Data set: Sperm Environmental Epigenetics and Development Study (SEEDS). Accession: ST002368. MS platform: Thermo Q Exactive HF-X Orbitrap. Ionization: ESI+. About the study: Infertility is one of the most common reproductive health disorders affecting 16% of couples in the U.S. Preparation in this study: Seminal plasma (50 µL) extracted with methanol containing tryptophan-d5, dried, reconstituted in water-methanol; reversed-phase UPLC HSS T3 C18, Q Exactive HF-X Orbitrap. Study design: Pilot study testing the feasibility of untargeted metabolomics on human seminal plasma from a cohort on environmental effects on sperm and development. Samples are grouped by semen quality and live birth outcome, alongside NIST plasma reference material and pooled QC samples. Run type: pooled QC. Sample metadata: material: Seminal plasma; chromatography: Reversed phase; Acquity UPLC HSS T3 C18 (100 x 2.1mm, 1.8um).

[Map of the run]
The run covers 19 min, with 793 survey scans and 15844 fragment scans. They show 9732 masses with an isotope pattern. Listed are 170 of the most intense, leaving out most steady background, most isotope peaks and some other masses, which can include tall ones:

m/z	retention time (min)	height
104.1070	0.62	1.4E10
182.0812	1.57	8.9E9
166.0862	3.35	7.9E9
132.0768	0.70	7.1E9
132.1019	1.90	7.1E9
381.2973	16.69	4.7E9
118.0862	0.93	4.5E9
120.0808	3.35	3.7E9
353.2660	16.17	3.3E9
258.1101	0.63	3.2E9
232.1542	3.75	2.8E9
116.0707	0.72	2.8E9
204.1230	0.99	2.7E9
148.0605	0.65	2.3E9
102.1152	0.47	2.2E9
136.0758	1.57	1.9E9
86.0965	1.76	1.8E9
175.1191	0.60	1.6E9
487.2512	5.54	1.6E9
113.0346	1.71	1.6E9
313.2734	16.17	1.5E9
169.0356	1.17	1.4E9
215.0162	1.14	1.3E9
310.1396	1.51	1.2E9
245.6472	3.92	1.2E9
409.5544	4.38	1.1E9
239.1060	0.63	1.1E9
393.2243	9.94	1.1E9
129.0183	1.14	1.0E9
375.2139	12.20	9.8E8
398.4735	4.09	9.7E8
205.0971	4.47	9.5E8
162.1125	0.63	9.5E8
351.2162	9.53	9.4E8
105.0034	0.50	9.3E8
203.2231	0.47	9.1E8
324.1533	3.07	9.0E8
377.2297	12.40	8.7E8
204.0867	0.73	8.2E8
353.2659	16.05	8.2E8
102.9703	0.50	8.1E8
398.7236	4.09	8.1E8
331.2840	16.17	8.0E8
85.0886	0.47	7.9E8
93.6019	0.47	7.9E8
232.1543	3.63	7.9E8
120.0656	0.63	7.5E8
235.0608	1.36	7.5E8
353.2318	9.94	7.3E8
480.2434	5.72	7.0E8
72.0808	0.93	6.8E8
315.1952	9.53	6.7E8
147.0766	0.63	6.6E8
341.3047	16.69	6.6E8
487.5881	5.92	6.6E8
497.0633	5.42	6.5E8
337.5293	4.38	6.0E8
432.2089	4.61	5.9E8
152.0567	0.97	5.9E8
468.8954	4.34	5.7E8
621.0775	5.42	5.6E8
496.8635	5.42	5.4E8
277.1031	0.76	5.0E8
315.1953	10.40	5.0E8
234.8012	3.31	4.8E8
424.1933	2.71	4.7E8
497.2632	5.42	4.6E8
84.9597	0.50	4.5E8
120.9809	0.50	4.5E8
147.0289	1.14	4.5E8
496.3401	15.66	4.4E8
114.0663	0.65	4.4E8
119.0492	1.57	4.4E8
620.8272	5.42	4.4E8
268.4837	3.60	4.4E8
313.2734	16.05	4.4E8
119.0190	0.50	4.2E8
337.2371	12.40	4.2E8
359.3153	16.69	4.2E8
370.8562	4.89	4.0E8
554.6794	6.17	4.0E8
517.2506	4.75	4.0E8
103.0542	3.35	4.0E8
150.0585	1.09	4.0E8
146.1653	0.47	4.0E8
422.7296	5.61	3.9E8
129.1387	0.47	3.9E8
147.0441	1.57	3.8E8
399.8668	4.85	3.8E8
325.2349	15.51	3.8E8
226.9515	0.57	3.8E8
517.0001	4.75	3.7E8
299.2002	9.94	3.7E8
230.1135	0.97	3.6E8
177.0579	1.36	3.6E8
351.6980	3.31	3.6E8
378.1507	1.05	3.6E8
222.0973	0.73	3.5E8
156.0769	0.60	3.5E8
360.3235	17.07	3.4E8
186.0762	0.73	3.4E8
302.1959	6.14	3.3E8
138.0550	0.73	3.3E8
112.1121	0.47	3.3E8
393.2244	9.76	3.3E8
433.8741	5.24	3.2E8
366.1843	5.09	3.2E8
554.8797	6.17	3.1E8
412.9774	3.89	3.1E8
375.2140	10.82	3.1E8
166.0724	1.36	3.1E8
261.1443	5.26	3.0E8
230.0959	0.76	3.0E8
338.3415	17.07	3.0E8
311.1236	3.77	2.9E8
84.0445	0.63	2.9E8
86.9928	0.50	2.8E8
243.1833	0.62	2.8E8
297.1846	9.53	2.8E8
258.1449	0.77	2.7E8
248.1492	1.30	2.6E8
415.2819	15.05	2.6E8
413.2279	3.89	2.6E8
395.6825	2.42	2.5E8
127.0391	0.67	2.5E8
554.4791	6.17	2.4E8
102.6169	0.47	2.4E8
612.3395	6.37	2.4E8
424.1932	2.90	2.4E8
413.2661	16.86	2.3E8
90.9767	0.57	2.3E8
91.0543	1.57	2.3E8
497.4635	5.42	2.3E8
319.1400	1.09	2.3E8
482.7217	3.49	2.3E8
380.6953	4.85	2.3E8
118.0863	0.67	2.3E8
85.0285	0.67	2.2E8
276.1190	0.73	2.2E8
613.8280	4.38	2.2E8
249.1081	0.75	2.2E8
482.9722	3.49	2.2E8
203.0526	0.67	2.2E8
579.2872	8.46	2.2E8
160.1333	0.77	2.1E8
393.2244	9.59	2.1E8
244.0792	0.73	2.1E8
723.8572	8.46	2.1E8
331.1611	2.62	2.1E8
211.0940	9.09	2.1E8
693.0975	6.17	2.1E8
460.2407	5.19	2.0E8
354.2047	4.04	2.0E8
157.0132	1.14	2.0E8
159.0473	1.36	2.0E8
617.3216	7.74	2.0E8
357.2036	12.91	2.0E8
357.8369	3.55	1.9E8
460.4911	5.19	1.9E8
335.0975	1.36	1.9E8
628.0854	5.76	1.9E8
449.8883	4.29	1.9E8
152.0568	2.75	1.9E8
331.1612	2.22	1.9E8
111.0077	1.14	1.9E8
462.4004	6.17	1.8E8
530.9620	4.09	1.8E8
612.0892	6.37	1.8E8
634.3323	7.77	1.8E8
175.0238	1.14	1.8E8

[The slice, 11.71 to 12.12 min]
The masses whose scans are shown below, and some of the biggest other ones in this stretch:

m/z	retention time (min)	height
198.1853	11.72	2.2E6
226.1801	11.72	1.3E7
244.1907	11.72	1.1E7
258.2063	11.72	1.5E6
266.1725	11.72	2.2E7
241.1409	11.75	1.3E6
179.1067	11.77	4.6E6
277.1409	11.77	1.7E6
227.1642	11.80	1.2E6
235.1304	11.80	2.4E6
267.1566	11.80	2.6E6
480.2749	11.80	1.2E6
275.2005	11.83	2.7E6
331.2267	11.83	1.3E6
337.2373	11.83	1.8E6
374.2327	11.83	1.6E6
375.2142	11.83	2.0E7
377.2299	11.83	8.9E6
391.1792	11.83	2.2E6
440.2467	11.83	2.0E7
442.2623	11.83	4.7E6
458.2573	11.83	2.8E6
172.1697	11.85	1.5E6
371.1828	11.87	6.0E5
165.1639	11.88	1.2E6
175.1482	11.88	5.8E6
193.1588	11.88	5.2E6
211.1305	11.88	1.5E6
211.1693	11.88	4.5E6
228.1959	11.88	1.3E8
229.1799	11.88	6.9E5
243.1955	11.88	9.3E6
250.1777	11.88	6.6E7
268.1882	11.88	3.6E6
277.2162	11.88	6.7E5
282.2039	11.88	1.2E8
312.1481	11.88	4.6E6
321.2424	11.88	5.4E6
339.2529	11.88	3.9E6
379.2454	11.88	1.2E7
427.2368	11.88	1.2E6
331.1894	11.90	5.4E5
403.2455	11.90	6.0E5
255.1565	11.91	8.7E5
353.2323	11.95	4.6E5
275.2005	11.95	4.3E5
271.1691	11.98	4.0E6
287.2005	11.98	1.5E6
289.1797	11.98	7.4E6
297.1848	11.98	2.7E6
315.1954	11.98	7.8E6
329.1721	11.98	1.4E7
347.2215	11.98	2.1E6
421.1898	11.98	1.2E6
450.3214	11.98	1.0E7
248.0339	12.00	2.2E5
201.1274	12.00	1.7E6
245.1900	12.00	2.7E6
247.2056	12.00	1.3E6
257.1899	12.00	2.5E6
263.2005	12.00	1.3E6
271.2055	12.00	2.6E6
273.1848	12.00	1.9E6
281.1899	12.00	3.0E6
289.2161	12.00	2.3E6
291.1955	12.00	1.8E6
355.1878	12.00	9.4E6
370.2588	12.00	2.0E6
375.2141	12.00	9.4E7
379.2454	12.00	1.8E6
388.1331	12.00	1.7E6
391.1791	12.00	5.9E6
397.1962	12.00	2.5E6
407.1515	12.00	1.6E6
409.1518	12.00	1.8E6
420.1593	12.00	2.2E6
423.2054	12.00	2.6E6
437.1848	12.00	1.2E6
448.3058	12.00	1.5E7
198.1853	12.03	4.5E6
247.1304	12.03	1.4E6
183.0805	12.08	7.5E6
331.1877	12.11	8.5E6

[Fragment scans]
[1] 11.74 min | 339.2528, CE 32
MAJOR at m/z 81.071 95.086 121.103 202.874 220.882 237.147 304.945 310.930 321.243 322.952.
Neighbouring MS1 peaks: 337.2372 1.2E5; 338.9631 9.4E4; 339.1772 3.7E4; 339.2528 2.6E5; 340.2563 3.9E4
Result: The ion is C20H35O4+. This scan alone may not settle the call.

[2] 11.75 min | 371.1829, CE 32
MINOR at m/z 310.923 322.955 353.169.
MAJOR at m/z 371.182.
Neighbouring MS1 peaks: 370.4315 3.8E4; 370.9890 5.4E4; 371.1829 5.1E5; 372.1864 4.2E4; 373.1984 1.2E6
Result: Tentative composition C20H28NaO5+. This scan alone may not settle the call.

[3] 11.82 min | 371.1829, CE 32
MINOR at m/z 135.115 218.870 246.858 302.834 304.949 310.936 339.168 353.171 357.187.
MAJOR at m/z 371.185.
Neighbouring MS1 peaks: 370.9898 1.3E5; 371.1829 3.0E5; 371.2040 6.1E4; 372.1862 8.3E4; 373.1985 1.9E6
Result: Tentative composition C20H28NaO5+. This scan alone may not settle the call.

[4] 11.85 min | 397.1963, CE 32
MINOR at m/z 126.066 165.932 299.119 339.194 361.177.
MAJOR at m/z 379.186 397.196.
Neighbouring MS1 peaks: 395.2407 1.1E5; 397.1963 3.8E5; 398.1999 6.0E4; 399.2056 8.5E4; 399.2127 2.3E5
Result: Losses from the precursor: H2O to 379.186. Fragments with one fitting formula: 126.066 C5H8N3O+.

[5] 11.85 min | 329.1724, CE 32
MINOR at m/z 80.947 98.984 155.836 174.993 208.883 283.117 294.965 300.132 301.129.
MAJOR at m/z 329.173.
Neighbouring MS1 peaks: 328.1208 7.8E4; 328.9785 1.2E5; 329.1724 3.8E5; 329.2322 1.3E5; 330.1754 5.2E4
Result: Tentative composition C18H26NaO4+. This scan alone may not settle the call.

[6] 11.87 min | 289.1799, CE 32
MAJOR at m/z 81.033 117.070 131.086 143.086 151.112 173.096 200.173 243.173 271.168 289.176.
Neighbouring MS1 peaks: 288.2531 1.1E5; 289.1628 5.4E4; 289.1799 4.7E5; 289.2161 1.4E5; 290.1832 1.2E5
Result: The ion is C18H25O3+. Confidence 0.99.
Assigned peaks:
- 173.096 = C12H13O+ (loss of C6H12O2)
- 151.112 = C10H15O+ (loss of C8H10O2)
- 143.086 = C11H11+ (loss of C7H14O3)
- 131.086 = C10H11+ (loss of C8H14O3)
- 117.070 = C9H9+ (loss of C9H16O3)
- 81.033 = C5H5O+

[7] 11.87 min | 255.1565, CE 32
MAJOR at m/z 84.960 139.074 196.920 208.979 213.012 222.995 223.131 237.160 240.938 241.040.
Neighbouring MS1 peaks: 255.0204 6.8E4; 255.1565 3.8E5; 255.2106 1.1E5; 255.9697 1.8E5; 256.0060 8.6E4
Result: Losses from the precursor: CH4O to 223.131.

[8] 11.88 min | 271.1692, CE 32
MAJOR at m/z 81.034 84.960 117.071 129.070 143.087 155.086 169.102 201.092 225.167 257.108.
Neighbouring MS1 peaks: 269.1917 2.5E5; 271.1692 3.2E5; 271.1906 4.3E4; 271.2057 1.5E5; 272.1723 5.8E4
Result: Candidate ion formulas, none certain: C18H23O2+, score 0.78. Assuming C18H23O2+: peaks explained: 169.102 C13H13+, 155.086 C12H11+, 129.070 C10H9+, 81.034 C5H5O+.

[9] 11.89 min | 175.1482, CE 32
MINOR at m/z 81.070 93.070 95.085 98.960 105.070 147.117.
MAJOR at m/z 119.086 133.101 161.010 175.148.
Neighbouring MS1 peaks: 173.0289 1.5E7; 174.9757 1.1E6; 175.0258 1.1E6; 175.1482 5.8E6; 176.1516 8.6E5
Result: The ion is C13H19+. Confidence 0.99.
Assigned peaks:
- 175.148 = C13H19+ precursor
- 147.117 = C11H15+ (loss of C2H4)
- 133.101 = C10H13+ (loss of C3H6)
- 119.086 = C9H11+ (loss of C4H8)
- 105.070 = C8H9+ (loss of C5H10)
- 95.085 = C7H11+ (loss of C6H8)
- 93.070 = C7H9+ (loss of C6H10)
- 81.070 = C6H9+ (loss of C7H10)

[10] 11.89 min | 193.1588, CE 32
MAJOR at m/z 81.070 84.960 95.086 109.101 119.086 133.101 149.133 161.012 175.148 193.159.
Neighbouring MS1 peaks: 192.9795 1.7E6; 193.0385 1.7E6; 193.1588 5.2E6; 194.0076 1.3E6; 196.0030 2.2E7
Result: The ion is C13H21O+. May be an in-source fragment. Confidence 0.94.
Assigned peaks:
- 193.159 = C13H21O+ precursor
- 175.148 = C13H19+ (loss of H2O)
- 149.133 = C11H17+ (loss of C2H4O)
- 133.101 = C10H13+ (loss of C3H8O)
- 119.086 = C9H11+ (loss of C4H10O)
- 109.101 = C8H13+ (loss of C5H8O)
- 95.086 = C7H11+ (loss of C6H10O)
- 81.070 = C6H9+ (loss of C7H12O)

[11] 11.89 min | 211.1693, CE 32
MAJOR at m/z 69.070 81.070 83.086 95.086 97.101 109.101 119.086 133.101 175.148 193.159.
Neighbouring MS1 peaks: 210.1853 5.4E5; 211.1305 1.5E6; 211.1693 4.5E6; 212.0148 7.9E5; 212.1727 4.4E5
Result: The ion is C13H23O2+. Confidence 1.00.
Assigned peaks:
- 193.159 = C13H21O+ (loss of H2O)
- 175.148 = C13H19+ (loss of 2 H2O)
- 133.101 = C10H13+
- 109.101 = C8H13+ (loss of C5H10O2)
- 97.101 = C7H13+ (loss of C6H10O2)
- 95.086 = C7H11+ (loss of C6H12O2)
- 83.086 = C6H11+ (loss of C7H12O2)
- 81.070 = C6H9+ (loss of C7H14O2)
- 69.070 = C5H9+ (loss of C8H14O2)

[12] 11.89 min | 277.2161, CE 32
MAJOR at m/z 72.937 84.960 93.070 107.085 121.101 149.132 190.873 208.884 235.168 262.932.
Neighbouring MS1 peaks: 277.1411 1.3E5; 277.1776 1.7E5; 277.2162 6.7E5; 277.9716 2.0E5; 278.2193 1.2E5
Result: Losses from the precursor: C3H6 to 235.168. Fragments with one fitting formula: 121.101 C9H13+, 107.085 C8H11+, 93.070 C7H9+.

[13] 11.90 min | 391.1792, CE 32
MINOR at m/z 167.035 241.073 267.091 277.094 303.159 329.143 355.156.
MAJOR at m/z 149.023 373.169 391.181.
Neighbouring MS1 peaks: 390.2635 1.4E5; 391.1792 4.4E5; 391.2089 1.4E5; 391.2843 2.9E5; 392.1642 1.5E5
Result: Losses from the precursor: H2O to 373.169. The spectrum may be mixed.

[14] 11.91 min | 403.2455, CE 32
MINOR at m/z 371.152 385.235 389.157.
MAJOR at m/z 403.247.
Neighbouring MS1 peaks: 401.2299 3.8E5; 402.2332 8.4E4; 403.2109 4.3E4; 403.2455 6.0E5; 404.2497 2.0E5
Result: Tentative composition C22H36NaO5+.

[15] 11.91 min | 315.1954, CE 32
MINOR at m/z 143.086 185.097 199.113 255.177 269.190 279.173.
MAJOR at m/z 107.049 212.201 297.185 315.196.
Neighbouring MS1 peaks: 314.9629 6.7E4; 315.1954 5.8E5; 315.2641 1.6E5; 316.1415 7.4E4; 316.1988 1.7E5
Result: The ion is C20H27O3+. Confidence 0.99.
Assigned peaks:
- 315.196 = C20H27O3+ precursor
- 297.185 = C20H25O2+ (loss of H2O)
- 269.190 = C19H25O+ (loss of CH2O2)
- 199.113 = C14H15O+ (loss of C6H12O2)
- 185.097 = C13H13O+ (loss of C7H14O2)
- 143.086 = C11H11+ (loss of C9H16O3)
- 107.049 = C7H7O+
Candidates for C20H26O3 [M+H]+, with the chance of each:
- CC12CCC3C4CCC(=O)C=C4C=CC3C1CCC2CC(=O)O 4%
- Kahweol, CC12C=Cc3occc3C1CCC13CC(CCC12)C(O)(CO)C3 4%
- CC1(O)CCC2C3C=CC4=CC(=O)CCC4(C=O)C3CCC21C 3%
- not listed 89%

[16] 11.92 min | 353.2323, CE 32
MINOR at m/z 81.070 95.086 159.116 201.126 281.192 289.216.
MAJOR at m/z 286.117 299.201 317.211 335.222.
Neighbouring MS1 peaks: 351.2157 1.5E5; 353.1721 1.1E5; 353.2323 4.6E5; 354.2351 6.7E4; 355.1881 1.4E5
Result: C20H33O5+; most likely C20H32O5 as [M+H]+. No structure assigned. Confidence 0.73.
Assigned peaks:
- 335.222 = C20H31O4+ (loss of H2O)
- 317.211 = C20H29O3+ (loss of 2 H2O)
- 299.201 = C20H27O2+ (loss of 3 H2O)
- 289.216 = C19H29O2+ (loss of CH2O2 + H2O)
- 159.116 = C12H15+ (loss of C8H18O5)
- 95.086 = C7H11+
- 81.070 = C6H9+
Candidates for C20H32O5 [M+H]+, with the chance of each:
- 15-keto Prostaglandin E1, CCCCCC(=O)C=CC1C(O)CC(=O)C1CCCCCCC(=O)O 15%
- 20-hydroxy prostaglandin A1, O=C(O)CCCCCCC1C(=O)C=CC1C=CC(O)CCCCCO 8%
- not listed 77%

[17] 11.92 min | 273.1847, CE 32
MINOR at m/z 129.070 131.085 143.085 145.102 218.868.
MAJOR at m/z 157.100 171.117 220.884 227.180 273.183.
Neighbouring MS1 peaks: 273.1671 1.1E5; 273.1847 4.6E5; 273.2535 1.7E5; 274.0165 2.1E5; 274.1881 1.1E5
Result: Losses from the precursor: CH2O2 to 227.180. Fragments with one fitting formula: 171.117 C13H15+, 143.085 C11H11+, 131.085 C10H11+, 129.070 C10H9+.

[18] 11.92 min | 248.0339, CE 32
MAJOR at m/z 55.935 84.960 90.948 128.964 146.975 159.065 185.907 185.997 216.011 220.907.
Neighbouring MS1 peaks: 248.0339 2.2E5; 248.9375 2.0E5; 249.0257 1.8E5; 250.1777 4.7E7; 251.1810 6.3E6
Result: Likely inorganic or metal-containing ion. Confidence 0.80.

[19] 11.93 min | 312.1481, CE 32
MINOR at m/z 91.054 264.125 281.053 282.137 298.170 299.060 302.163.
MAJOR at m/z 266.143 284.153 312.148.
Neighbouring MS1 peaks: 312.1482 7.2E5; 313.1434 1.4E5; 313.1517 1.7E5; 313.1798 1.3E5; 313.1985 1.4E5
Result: Probably not a sample metabolite as such: calcium adduct ion, CaC14H26NO4+. Confidence 0.62.

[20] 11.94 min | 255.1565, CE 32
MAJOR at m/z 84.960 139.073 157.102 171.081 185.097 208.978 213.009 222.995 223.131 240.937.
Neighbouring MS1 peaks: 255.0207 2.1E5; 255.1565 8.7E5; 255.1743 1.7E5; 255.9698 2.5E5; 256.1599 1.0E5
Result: Losses from the precursor: CH4O to 223.131.

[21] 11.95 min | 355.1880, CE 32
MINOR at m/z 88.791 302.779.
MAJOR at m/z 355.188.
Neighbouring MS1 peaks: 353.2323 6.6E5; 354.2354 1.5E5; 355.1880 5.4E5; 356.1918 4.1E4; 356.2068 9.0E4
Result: Tentative composition C20H28NaO4+. This scan alone may not settle the call.

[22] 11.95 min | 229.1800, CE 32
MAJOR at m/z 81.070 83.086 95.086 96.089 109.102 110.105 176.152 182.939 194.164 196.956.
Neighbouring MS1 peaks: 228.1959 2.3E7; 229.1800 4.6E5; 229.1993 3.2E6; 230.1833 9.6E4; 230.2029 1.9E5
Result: C13H25O3+; most likely C13H24O3 as [M+H]+. No structure assigned. The spectrum may be mixed.

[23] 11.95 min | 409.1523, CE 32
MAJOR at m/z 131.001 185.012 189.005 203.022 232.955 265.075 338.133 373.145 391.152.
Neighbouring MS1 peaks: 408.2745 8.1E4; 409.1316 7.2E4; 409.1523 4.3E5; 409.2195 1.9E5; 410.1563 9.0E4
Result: Tentative composition C20H26ClN2O5+.

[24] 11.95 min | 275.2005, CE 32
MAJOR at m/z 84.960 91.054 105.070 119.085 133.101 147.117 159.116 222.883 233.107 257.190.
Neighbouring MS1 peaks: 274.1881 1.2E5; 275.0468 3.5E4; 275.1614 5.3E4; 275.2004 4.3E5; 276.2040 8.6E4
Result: The ion is C18H27O2+. Confidence 0.98.
Assigned peaks:
- 257.190 = C18H25O+ (loss of H2O)
- 159.116 = C12H15+ (loss of C6H12O2)
- 147.117 = C11H15+ (loss of C7H12O2)
- 133.101 = C10H13+ (loss of C8H14O2)
- 119.085 = C9H11+ (loss of C9H16O2)
- 105.070 = C8H9+ (loss of C10H18O2)
- 91.054 = C7H7+ (loss of C11H20O2)

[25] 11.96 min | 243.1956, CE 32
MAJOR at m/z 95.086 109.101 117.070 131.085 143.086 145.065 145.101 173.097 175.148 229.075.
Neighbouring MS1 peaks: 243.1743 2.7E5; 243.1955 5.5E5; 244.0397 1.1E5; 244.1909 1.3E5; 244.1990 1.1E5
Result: Tentative composition C14H27O3+. The spectrum may be mixed.

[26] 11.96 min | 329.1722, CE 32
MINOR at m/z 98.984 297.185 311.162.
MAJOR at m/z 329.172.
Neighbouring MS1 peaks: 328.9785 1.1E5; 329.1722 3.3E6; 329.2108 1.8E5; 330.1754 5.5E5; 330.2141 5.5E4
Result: Tentative composition C18H26NaO4+. Confidence 0.81.
Assigned peaks:
- 329.172 = C18H26NaO4+ precursor
- 311.162 = C18H24NaO3+ (loss of H2O)

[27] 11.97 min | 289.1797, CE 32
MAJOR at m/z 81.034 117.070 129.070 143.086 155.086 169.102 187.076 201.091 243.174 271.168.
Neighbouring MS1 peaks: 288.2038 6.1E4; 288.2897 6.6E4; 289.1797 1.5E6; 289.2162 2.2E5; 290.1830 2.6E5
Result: Tentative composition C18H25O3+. Confidence 0.65.
Assigned peaks:
- 243.174 = C17H23O+ (loss of CH2O2)
- 201.091 = C13H13O2+ (loss of C5H12O)
- 187.076 = C12H11O2+ (loss of C6H14O)
- 169.102 = C13H13+ (loss of C5H12O3)
- 155.086 = C12H11+ (loss of C6H14O3)
- 143.086 = C11H11+ (loss of C7H14O3)
- 129.070 = C10H9+ (loss of C8H16O3)
- 117.070 = C9H9+ (loss of C9H16O3)
- 81.034 = C5H5O+
Candidates, with the chance of each:
- CCCCCC=CC=CC=CC1=C(C=O)C(=O)CC(O)C1 as [M+H]+ 8%
- trichoxide, CCCCCC=CC=CC=CC1=C(CO)C(O)C2OC2C1O as [M+H-H2O]+ 4%
- not listed 88%

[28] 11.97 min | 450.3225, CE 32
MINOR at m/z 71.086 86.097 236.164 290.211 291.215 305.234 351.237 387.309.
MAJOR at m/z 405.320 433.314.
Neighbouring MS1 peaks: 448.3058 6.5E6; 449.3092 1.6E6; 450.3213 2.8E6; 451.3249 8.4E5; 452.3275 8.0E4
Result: The ion is C26H44NO5+. This scan alone may not settle the call. Some main peaks are unassigned, so the spectrum may be mixed.

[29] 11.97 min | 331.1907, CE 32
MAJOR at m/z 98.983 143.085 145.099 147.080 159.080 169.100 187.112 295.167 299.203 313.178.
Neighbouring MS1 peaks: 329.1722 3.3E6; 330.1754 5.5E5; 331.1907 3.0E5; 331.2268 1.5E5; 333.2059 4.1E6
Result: The ion is C20H27O4+.

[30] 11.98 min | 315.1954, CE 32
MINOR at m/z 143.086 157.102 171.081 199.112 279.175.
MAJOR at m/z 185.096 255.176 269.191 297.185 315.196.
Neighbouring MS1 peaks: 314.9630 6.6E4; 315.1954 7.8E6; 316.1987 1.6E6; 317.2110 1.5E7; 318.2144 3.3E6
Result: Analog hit: Prostaglandin E2 | CCCCCC(O)C=CC1C(O)CC(=O)C1CC=CCCCC(=O)O | [M+H-2H2O]+ | delta -2.0157 | -H2. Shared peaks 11, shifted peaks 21. Ion formula C20H27O3+. The link is tentative.
Assigned peaks:
- 315.196 = C20H27O3+ precursor
- 297.185 = C20H25O2+ (loss of H2O)
- 279.175 = C20H23O+ (loss of 2 H2O)
- 269.191 = C19H25O+ (loss of CH2O2)
- 255.176 = C18H23O+ (loss of C2H4O2)
- 199.112 = C14H15O+ (loss of C6H12O2)
- 185.096 = C13H13O+ (loss of C7H14O2)
- 171.081 = C12H11O+ (loss of C8H16O2)
- 157.102 = C12H13+ (loss of C8H14O3)
- 143.086 = C11H11+ (loss of C9H16O3)

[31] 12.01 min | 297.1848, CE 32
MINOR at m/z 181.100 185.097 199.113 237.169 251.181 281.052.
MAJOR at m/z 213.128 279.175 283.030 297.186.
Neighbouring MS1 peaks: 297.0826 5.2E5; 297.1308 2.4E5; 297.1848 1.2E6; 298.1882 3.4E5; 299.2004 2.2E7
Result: The ion is C20H25O2+.

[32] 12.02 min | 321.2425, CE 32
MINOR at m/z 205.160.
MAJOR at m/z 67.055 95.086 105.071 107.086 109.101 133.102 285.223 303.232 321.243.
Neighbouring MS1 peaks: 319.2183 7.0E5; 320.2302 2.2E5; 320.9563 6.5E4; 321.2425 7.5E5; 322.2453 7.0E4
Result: The ion is C20H33O3+. Confidence 1.00.
Assigned peaks:
- 321.243 = C20H33O3+ precursor
- 303.232 = C20H31O2+ (loss of H2O)
- 133.102 = C10H13+ (loss of C10H20O3)
- 109.101 = C8H13+
- 107.086 = C8H11+
- 105.071 = C8H9+
- 95.086 = C7H11+
- 67.055 = C5H7+

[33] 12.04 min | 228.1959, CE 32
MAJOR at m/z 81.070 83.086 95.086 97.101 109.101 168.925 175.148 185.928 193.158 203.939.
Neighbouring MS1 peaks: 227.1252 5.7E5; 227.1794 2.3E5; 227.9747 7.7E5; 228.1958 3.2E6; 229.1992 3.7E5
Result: Appears at about the same time as scan 11, and together they fit one molecule, C13H22O2, as [M+H]+ there and [M+NH4]+ here. That would make the ion C13H26NO2+.
Assigned peaks:
- 193.158 = C13H21O+ (loss of H2O + NH3)
- 175.148 = C13H19+ (loss of 2 H2O + NH3)
- 109.101 = C8H13+ (loss of C5H13NO2)
- 97.101 = C7H13+ (loss of C6H13NO2)
- 95.086 = C7H11+ (loss of C6H15NO2)
- 83.086 = C6H11+ (loss of C7H15NO2)
- 81.070 = C6H9+ (loss of C7H17NO2)

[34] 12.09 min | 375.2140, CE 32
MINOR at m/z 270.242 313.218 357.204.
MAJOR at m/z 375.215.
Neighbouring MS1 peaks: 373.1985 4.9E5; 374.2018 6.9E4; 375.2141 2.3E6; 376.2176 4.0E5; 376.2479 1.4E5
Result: Tentatively Prostaglandin E2, CCCCCC(O)C=CC1C(O)CC(=O)C1CC=CCCCC(=O)O or a related isomer (C20H32O5, [M+Na]+). Confidence 0.52.
Assigned peaks:
- 375.215 = C20H32NaO5+ precursor
- 357.204 = C20H30NaO4+ (loss of H2O)

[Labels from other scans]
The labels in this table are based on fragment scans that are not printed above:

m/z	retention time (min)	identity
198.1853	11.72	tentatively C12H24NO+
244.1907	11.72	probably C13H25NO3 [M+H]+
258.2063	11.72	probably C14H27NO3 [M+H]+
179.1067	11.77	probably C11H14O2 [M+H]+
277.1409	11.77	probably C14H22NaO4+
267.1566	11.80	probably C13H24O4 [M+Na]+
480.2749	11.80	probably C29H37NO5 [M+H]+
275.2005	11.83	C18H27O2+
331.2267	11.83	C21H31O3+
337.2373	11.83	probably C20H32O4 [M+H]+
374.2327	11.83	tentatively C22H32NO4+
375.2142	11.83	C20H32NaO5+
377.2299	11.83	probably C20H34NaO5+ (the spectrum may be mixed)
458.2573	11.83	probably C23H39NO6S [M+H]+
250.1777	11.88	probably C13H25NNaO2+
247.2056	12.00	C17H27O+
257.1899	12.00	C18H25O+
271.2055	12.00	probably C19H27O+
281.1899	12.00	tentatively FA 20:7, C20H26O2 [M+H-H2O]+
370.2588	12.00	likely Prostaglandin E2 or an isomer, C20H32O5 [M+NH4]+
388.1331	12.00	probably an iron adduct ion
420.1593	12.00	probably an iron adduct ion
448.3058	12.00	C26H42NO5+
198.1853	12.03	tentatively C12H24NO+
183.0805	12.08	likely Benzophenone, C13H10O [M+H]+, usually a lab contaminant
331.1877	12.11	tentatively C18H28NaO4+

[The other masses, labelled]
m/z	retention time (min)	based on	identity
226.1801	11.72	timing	probably [M+H-H2O]+ of the molecule that gives 244.1907 (C13H25NO3)
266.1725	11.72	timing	probably [M+Na]+ of the molecule that gives 244.1907 (C13H25NO3)
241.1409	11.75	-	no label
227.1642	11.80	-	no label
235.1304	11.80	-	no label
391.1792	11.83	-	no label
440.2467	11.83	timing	probably [M+H-H2O]+ of the molecule that gives 458.2573 (C23H39NO6S)
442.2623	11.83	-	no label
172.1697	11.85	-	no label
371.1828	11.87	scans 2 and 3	tentatively C20H28NaO5+
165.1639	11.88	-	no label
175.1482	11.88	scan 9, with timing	probably [M+H-2H2O]+ of the molecule that gives 228.1959 (C13H22O2)
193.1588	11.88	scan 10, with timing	probably [M+H-H2O]+ of the molecule that gives 228.1959 (C13H22O2)
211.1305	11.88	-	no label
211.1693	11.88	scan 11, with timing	probably [M+H-H2O]+ of the molecule that gives 229.1799 (C13H24O3)
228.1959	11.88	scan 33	C13H26NO2+, which with 193.1588 and 175.1482 fits [M+NH4]+ of C13H22O2
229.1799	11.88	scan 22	probably C13H24O3 [M+H]+ (the spectrum may be mixed)
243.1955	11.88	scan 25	tentatively C14H27O3+ (the spectrum may be mixed)
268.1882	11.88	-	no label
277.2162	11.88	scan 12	no label
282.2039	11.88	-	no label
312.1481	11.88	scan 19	probably a calcium adduct ion
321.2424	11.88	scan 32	C20H33O3+
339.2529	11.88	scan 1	probably C20H35O4+
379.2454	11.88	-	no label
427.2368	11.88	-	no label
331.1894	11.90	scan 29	probably C20H27O4+
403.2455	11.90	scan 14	tentatively C22H36NaO5+
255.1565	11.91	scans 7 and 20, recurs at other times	no label (perhaps background, or a peak's tail)
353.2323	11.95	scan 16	probably C20H32O5 [M+H]+
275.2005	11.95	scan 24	C18H27O2+
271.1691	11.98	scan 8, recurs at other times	no label (perhaps background, or a peak's tail)
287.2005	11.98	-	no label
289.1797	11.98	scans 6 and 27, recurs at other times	C18H25O3+ (perhaps background, or a peak's tail)
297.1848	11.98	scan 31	probably C20H25O2+
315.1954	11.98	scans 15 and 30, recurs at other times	C20H27O3+ (perhaps background, or a peak's tail)
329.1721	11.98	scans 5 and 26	tentatively C18H26NaO4+
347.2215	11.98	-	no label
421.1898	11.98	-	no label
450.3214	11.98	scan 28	probably C26H44NO5+ (the spectrum may be mixed)
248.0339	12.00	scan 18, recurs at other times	probably an inorganic or metal-containing ion (perhaps background, or a peak's tail)
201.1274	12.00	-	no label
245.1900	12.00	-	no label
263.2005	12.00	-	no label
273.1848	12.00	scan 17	no label
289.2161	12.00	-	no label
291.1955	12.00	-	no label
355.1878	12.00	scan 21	tentatively C20H28NaO4+
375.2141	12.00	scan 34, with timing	probably [M+Na]+ of the molecule that gives 370.2588 (likely Prostaglandin E2 or an isomer)
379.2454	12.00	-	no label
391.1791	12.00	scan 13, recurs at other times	no label (perhaps background, or a peak's tail)
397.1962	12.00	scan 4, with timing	probably [M+2Na-H]+ of the molecule that gives 370.2588 (likely Prostaglandin E2 or an isomer)
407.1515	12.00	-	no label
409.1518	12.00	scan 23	tentatively C20H26ClN2O5+
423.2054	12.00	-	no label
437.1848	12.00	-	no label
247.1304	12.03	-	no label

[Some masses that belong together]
- At 11.72 min, 3 masses probably come from one molecule, C13H25NO3: 244.1907 [M+H]+, 266.1725 [M+Na]+ and 226.1801 [M+H-H2O]+.
- At 11.83 min, 2 masses probably come from one molecule, C23H39NO6S: 458.2573 [M+H]+ and 440.2467 [M+H-H2O]+.
- At 11.88 min, 2 masses probably come from one molecule, C13H24O3: 229.1799 [M+H]+ and 211.1693 [M+H-H2O]+.
- At 11.88 min, 3 masses probably come from one molecule, C13H22O2: 228.1959 [M+NH4]+, 193.1588 [M+H-H2O]+ and 175.1482 [M+H-2H2O]+.
- At 12.00 min, 3 masses probably come from one molecule, likely Prostaglandin E2 or an isomer (C20H32O5): 370.2588 [M+NH4]+, 375.2141 [M+Na]+ and 397.1962 [M+2Na-H]+.